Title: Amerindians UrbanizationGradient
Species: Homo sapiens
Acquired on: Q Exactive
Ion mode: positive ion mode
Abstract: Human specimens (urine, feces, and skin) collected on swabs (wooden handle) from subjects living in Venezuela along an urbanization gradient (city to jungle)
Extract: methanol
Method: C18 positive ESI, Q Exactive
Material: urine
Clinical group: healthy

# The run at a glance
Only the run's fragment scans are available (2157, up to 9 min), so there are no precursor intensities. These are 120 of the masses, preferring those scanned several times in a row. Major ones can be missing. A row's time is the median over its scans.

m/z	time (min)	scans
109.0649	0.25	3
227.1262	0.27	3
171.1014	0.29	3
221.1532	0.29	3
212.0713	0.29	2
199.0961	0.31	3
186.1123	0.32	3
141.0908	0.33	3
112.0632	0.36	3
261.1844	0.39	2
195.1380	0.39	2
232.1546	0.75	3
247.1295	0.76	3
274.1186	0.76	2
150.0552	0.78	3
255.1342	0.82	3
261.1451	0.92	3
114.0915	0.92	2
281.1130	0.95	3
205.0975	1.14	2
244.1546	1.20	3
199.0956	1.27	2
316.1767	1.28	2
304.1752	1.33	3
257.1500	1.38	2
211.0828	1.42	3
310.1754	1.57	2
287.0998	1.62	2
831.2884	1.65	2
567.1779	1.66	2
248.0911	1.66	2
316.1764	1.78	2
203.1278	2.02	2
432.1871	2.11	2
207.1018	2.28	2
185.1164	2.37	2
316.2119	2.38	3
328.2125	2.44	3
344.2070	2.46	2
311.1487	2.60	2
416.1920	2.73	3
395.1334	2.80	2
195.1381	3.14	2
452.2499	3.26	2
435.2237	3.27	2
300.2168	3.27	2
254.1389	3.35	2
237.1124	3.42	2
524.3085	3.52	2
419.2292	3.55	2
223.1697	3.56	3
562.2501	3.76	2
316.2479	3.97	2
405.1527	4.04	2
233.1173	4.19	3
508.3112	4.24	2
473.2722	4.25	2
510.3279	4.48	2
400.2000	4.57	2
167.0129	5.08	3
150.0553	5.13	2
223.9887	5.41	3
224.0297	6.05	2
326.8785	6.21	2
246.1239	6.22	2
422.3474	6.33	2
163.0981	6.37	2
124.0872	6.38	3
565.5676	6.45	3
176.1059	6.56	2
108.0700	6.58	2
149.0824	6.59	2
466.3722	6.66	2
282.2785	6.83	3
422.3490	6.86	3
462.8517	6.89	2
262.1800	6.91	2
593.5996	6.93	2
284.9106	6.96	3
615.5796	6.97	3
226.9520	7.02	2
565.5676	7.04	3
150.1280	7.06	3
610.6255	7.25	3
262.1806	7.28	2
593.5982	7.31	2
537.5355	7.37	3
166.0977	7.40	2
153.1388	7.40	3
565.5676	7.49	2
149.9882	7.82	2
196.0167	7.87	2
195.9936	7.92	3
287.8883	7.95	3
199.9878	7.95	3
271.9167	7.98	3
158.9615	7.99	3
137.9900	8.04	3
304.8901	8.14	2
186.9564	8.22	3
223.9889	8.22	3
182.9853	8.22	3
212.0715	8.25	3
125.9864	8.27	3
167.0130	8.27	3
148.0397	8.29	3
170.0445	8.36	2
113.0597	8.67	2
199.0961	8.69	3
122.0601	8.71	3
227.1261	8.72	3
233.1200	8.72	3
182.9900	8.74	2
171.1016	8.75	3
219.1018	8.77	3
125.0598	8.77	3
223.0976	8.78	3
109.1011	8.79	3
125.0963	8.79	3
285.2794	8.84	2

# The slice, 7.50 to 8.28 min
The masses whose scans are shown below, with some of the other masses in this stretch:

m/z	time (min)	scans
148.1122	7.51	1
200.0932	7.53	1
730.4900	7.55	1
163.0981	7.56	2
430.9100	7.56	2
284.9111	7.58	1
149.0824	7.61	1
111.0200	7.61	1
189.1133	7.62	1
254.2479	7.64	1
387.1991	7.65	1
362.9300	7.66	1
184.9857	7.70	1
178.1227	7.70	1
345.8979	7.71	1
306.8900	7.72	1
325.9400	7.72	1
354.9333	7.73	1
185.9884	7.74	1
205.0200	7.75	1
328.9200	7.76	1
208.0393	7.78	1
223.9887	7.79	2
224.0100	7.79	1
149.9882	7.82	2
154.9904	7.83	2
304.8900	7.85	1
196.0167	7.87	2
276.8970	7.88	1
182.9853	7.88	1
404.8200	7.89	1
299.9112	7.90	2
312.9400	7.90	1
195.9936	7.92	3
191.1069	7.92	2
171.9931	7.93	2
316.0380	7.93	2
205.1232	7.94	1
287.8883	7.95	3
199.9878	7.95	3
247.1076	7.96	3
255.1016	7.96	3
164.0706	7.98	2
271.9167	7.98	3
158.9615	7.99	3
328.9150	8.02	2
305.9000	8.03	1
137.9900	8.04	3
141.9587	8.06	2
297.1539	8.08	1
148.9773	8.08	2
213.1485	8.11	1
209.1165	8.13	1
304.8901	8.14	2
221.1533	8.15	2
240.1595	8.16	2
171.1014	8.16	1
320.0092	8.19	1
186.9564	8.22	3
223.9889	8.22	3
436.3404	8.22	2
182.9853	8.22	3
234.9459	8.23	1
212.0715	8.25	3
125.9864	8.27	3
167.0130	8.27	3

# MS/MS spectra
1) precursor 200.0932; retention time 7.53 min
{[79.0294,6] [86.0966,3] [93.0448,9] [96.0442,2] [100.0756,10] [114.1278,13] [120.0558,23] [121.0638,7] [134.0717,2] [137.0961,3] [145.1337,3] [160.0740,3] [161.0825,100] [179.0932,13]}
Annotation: Likely formula C10H9N5 ([M+H]+, ion C10H10N5+). A better scan would help confirm this. (p = 0.74).
Peaks: m/z 79.0294 C4H3N2+ loss of C6H7N3; m/z 93.0448 C5H5N2+ loss of C5H5N3; m/z 120.0558 C6H6N3+ loss of C4H4N2; m/z 161.0825 C8H9N4+ loss of C2HN

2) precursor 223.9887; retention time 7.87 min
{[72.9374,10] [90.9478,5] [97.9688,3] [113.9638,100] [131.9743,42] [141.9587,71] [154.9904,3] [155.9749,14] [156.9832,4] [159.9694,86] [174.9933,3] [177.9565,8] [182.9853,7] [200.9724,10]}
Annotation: Likely inorganic or metal-containing ion. (p = 0.80)

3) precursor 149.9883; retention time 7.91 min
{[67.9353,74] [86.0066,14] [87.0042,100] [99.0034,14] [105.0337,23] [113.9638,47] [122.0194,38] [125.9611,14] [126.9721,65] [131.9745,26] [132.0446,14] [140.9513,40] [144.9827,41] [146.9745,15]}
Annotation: Likely inorganic or metal-containing ion. A better scan would help confirm this. (p = 0.78)

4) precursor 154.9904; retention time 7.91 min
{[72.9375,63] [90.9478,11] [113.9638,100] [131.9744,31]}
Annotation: Likely inorganic or metal-containing ion. (p = 0.80)

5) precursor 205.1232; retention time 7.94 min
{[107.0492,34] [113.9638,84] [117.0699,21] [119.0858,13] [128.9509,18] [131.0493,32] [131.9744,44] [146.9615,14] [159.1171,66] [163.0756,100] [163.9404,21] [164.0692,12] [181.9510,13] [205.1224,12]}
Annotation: Ion formula probably C13H17O2+. (p = 0.86).
Peaks: m/z 107.0492 C7H7O+ loss of C6H10O; m/z 117.0699 C9H9+ loss of C4H8O2; m/z 119.0858 C9H11+ loss of C4H6O2; m/z 131.0493 C9H7O+ loss of C4H10O; m/z 159.1171 C12H15+ loss of CH2O2; m/z 163.0756 C10H11O2+ loss of C3H6; m/z 205.1224 C13H17O2+ precursor

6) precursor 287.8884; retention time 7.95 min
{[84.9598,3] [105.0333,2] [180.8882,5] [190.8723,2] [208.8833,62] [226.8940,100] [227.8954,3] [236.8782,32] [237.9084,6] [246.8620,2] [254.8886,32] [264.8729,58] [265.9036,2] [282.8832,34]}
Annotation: Likely inorganic or metal-containing ion. (p = 0.80)

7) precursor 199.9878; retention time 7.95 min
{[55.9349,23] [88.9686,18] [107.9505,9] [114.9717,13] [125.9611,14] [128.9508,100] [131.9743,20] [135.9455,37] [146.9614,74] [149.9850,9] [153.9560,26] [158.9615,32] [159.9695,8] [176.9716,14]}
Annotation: Likely inorganic or metal-containing ion. (p = 0.80)

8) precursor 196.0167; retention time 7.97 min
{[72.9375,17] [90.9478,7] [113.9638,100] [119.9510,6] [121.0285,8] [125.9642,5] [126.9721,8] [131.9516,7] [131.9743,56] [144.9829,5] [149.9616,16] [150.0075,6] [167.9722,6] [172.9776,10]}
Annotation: Likely inorganic or metal-containing ion. (p = 0.80)

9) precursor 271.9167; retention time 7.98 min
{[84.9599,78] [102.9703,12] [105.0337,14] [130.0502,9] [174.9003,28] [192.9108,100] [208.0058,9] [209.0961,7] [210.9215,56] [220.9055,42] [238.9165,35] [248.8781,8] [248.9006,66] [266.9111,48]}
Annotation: Likely inorganic or metal-containing ion. (p = 0.80)

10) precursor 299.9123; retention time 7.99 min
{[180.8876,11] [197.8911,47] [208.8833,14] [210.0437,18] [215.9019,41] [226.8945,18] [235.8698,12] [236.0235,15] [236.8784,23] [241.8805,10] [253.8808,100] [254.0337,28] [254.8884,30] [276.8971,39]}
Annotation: Likely inorganic or metal-containing ion. (p = 0.80)

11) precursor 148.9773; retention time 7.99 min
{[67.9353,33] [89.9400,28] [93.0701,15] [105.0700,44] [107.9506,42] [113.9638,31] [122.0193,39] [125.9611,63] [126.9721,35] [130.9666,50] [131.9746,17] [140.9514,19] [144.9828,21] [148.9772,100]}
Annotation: Likely inorganic or metal-containing ion. (p = 0.80)

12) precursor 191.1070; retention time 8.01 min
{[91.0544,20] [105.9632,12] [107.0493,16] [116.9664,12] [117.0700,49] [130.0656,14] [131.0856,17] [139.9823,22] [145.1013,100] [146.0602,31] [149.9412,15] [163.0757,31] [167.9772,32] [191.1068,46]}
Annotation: Composition C12H15O2+; not identified further. A better scan would help confirm this. (p = 0.96).
Peaks: m/z 91.0544 C7H7+ loss of C5H8O2; m/z 107.0493 C7H7O+ loss of C5H8O; m/z 117.0700 C9H9+ loss of C3H6O2; m/z 131.0856 C10H11+ loss of C2H4O2; m/z 145.1013 C11H13+ loss of CH2O2; m/z 163.0757 C10H11O2+ loss of C2H4; m/z 191.1068 C12H15O2+ precursor
Ranked candidates for C12H14O2 [M+H]+: Butylphthalide, CCCCC1OC(=O)c2ccccc21 (0.10); something else (0.90)

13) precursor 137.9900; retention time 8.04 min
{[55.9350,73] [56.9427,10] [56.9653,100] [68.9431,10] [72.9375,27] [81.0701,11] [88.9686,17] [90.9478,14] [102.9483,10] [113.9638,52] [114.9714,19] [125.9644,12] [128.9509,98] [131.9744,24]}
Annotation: Likely inorganic or metal-containing ion. (p = 0.80)

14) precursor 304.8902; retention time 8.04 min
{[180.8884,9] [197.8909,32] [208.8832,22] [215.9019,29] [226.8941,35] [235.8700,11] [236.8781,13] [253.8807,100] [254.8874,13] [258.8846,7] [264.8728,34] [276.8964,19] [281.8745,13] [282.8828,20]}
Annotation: Likely inorganic or metal-containing ion. (p = 0.80)

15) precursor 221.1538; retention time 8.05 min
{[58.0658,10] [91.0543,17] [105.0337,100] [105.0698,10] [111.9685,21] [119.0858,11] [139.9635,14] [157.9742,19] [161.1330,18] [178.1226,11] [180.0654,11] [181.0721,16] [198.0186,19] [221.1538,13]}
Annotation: Likely formula C14H20O2 ([M+H]+, ion C14H21O2+). (p = 0.84).
Peaks: m/z 91.0543 C7H7+ loss of C7H14O2; m/z 105.0337 C7H5O+ loss of C7H16O; m/z 105.0698 C8H9+ loss of C6H12O2; m/z 119.0858 C9H11+ loss of C5H10O2; m/z 161.1330 C12H17+ loss of C2H4O2; m/z 221.1538 C14H21O2+ precursor

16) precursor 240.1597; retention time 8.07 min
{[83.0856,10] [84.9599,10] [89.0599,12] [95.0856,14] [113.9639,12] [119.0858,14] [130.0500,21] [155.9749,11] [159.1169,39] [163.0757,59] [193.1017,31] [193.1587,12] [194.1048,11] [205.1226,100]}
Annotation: Composition C13H22NO3+; not identified further. (p = 1.00).
Peaks: m/z 83.0856 C6H11+ loss of C7H11NO3; m/z 95.0856 C7H11+ loss of C6H11NO3; m/z 119.0858 C9H11+ loss of C4H11NO3; m/z 159.1169 C12H15+; m/z 163.0757 C10H11O2+; m/z 205.1226 C13H17O2+ loss of H2O + NH3

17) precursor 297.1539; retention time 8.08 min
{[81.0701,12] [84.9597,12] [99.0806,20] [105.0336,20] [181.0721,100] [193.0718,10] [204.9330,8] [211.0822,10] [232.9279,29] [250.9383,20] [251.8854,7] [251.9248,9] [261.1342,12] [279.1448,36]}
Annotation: Likely formula C13H20N4O4 ([M+H]+, ion C13H21N4O4+). (p = 0.95). Likely class: Imidazopyrimidines.
Peaks: m/z 81.0701 C6H9+; m/z 99.0806 C6H11O+ loss of C7H10N4O3; m/z 105.0336 C7H5O+ loss of C6H16N4O3; m/z 181.0721 C7H9N4O2+ loss of C6H12O2; m/z 193.0718 C8H9N4O2+ loss of C5H12O2; m/z 211.0822 C8H11N4O3+ loss of C5H10O; m/z 261.1342 C13H17N4O2+ loss of 2 H2O; m/z 279.1448 C13H19N4O3+ loss of H2O
Ranked candidates for C13H20N4O4 [M+H]+: 1-(5,6-dihydroxyhexyl)-3,7-dimethylpurine-2,6-dione, Cn1cnc2c1c(=O)n(CCCCC(O)CO)c(=O)n2C (0.08); 1-(4,5-dihydroxyhexyl)-3,7-dimethylpurine-2,6-dione, CC(O)C(O)CCCn1c(=O)c2c(ncn2C)n(C)c1=O (0.05); something else (0.87)

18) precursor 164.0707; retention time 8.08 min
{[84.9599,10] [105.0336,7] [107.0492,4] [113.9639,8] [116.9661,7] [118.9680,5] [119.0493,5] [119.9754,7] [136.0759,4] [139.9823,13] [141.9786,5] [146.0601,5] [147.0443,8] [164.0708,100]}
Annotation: Likely formula C9H9NO2 ([M+H]+, ion C9H10NO2+).

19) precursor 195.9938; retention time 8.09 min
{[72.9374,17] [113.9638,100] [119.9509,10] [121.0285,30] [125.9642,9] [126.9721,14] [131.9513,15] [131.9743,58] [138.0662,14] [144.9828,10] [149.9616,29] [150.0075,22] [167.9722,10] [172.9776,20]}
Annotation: Likely inorganic or metal-containing ion. (p = 0.80)

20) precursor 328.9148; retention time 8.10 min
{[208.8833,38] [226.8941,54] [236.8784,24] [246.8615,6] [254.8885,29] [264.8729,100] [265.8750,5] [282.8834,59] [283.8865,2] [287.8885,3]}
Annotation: Likely inorganic or metal-containing ion. (p = 0.80)

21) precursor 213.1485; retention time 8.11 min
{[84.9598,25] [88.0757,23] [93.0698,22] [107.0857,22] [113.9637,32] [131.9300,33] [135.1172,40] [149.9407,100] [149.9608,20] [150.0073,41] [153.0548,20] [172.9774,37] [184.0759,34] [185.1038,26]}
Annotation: Small ions: 135.1172 C10H15+, 107.0857 C8H11+, 93.0698 C7H9+.

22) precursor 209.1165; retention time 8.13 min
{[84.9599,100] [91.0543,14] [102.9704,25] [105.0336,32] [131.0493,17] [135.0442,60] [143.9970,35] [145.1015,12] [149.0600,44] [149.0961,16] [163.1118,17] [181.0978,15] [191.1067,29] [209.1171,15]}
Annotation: Neutral losses: H2O to 191.1067, CH2O2 to 163.1118, C2H4O2 to 149.0961, CH2O2 + H2O to 145.1015. Small ions: 145.1015 C11H13+, 91.0543 C7H7+.

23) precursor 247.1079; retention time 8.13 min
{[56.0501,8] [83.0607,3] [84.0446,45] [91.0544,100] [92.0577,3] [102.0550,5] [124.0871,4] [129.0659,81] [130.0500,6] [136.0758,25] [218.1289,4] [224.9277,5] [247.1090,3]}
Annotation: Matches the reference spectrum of Antineoplaston A10. Formula C13H14N2O3, ion [M+H]+, structure O=C1CCC(NC(=O)Cc2ccccc2)C(=O)N1.
Peaks: m/z 56.0501 C3H6N+ loss of C10H9NO3; m/z 83.0607 C4H7N2+ loss of C9H8O3; m/z 84.0446 C4H6NO+ loss of C9H9NO2; m/z 91.0544 C7H7+ benzyl/tropylium; m/z 129.0659 C5H9N2O2+ loss of C8H6O; m/z 136.0758 C8H10NO+ loss of C5H5NO2; m/z 247.1090 C13H15N2O3+ precursor

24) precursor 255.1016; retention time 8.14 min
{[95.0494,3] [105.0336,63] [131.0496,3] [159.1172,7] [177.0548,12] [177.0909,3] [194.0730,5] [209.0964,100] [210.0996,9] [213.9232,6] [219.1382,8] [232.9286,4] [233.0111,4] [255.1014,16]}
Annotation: Tentative: Ketoprofen (C16H14O3, [M+H]+), C(=O)(c1ccccc1)c1cccc(C(C)C(=O)O)c1, or a close isomer.
Peaks: m/z 105.0336 C7H5O+ loss of C9H10O2; m/z 131.0496 C9H7O+ loss of C7H8O2; m/z 177.0548 C10H9O3+ loss of C6H6; m/z 209.0964 C15H13O+ loss of CH2O2; m/z 255.1014 C16H15O3+ precursor

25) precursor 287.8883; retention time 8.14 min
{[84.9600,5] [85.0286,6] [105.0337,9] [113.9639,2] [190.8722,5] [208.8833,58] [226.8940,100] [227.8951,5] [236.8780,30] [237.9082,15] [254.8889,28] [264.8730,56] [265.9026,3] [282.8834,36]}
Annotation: Likely inorganic or metal-containing ion. (p = 0.80)

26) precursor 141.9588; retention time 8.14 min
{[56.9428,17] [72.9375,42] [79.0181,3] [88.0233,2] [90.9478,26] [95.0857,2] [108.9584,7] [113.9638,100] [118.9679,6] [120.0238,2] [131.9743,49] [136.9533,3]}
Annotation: Likely inorganic or metal-containing ion. (p = 0.80)

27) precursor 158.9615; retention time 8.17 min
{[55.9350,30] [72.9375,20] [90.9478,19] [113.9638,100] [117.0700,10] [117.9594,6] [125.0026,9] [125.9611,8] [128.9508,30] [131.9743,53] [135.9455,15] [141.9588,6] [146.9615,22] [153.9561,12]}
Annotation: Likely salt cluster ion. (p = 0.80)

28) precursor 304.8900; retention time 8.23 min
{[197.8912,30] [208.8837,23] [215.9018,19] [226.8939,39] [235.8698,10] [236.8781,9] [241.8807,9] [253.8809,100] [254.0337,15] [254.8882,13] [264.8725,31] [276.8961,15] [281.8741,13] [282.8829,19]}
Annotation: Likely inorganic or metal-containing ion. (p = 0.80)

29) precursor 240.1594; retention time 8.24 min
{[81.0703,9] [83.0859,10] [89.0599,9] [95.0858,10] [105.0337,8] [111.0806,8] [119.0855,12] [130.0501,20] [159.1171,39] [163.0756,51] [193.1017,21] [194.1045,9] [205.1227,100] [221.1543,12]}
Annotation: Composition C13H22NO3+; not identified further. (p = 1.00).
Peaks: m/z 81.0703 C6H9+ loss of C7H13NO3; m/z 83.0859 C6H11+ loss of C7H11NO3; m/z 95.0858 C7H11+ loss of C6H11NO3; m/z 105.0337 C7H5O+; m/z 111.0806 C7H11O+ loss of C6H11NO2; m/z 119.0855 C9H11+ loss of C4H11NO3; m/z 159.1171 C12H15+; m/z 163.0756 C10H11O2+; m/z 205.1227 C13H17O2+ loss of H2O + NH3

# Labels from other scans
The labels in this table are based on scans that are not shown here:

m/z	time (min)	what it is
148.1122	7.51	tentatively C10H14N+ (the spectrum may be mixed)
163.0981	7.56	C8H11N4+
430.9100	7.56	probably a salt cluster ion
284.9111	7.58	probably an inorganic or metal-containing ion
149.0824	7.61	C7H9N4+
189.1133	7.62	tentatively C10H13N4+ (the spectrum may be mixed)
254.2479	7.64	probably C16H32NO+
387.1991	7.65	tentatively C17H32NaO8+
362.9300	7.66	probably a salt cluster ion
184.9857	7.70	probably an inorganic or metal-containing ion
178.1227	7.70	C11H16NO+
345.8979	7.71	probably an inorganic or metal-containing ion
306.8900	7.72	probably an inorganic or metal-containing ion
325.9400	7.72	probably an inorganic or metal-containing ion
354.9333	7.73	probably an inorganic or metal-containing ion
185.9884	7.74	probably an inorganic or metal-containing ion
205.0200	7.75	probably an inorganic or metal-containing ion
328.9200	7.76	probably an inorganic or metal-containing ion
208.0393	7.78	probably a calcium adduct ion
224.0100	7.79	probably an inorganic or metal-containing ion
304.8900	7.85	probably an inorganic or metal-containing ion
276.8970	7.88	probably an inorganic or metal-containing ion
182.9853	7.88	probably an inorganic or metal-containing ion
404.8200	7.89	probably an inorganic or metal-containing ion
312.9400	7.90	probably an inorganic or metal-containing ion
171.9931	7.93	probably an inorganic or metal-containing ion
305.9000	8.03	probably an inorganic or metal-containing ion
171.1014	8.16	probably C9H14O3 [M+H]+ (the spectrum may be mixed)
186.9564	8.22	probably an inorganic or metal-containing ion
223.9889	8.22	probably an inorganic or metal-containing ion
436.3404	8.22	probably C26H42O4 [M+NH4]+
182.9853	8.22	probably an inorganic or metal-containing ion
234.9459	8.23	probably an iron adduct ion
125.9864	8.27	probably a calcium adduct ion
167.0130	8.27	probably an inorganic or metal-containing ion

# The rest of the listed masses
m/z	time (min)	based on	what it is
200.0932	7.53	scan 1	probably C10H9N5 [M+H]+
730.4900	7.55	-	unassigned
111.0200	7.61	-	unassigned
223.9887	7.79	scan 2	probably an inorganic or metal-containing ion
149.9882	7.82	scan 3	probably an inorganic or metal-containing ion
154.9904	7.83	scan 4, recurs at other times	probably an inorganic or metal-containing ion (perhaps background, or a peak's tail)
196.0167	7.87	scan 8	probably an inorganic or metal-containing ion
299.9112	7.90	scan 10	probably an inorganic or metal-containing ion
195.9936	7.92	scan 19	probably an inorganic or metal-containing ion
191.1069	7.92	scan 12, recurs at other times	probably C12H15O2+ (perhaps background, or a peak's tail)
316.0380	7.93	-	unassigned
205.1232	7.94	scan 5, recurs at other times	tentatively C13H17O2+ (perhaps background, or a peak's tail)
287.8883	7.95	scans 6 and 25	probably an inorganic or metal-containing ion
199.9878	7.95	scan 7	probably an inorganic or metal-containing ion
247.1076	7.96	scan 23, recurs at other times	putatively Antineoplaston A10, C13H14N2O3 [M+H]+ (perhaps background, or a peak's tail)
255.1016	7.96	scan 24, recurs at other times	tentatively Ketoprofen or an isomer, C16H14O3 [M+H]+ (perhaps background, or a peak's tail)
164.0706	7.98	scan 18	probably C9H9NO2 [M+H]+
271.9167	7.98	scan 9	probably an inorganic or metal-containing ion
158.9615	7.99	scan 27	probably a salt cluster ion
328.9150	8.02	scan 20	probably an inorganic or metal-containing ion
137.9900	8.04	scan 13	probably an inorganic or metal-containing ion
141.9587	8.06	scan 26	probably an inorganic or metal-containing ion
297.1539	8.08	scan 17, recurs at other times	probably C13H20N4O4 [M+H]+ (perhaps background, or a peak's tail)
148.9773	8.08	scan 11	probably an inorganic or metal-containing ion
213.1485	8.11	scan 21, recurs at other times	unassigned (perhaps background, or a peak's tail)
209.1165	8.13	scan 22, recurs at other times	unassigned (perhaps background, or a peak's tail)
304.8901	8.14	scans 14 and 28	probably an inorganic or metal-containing ion
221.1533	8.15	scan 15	probably C14H20O2 [M+H]+
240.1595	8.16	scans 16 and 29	C13H22NO3+
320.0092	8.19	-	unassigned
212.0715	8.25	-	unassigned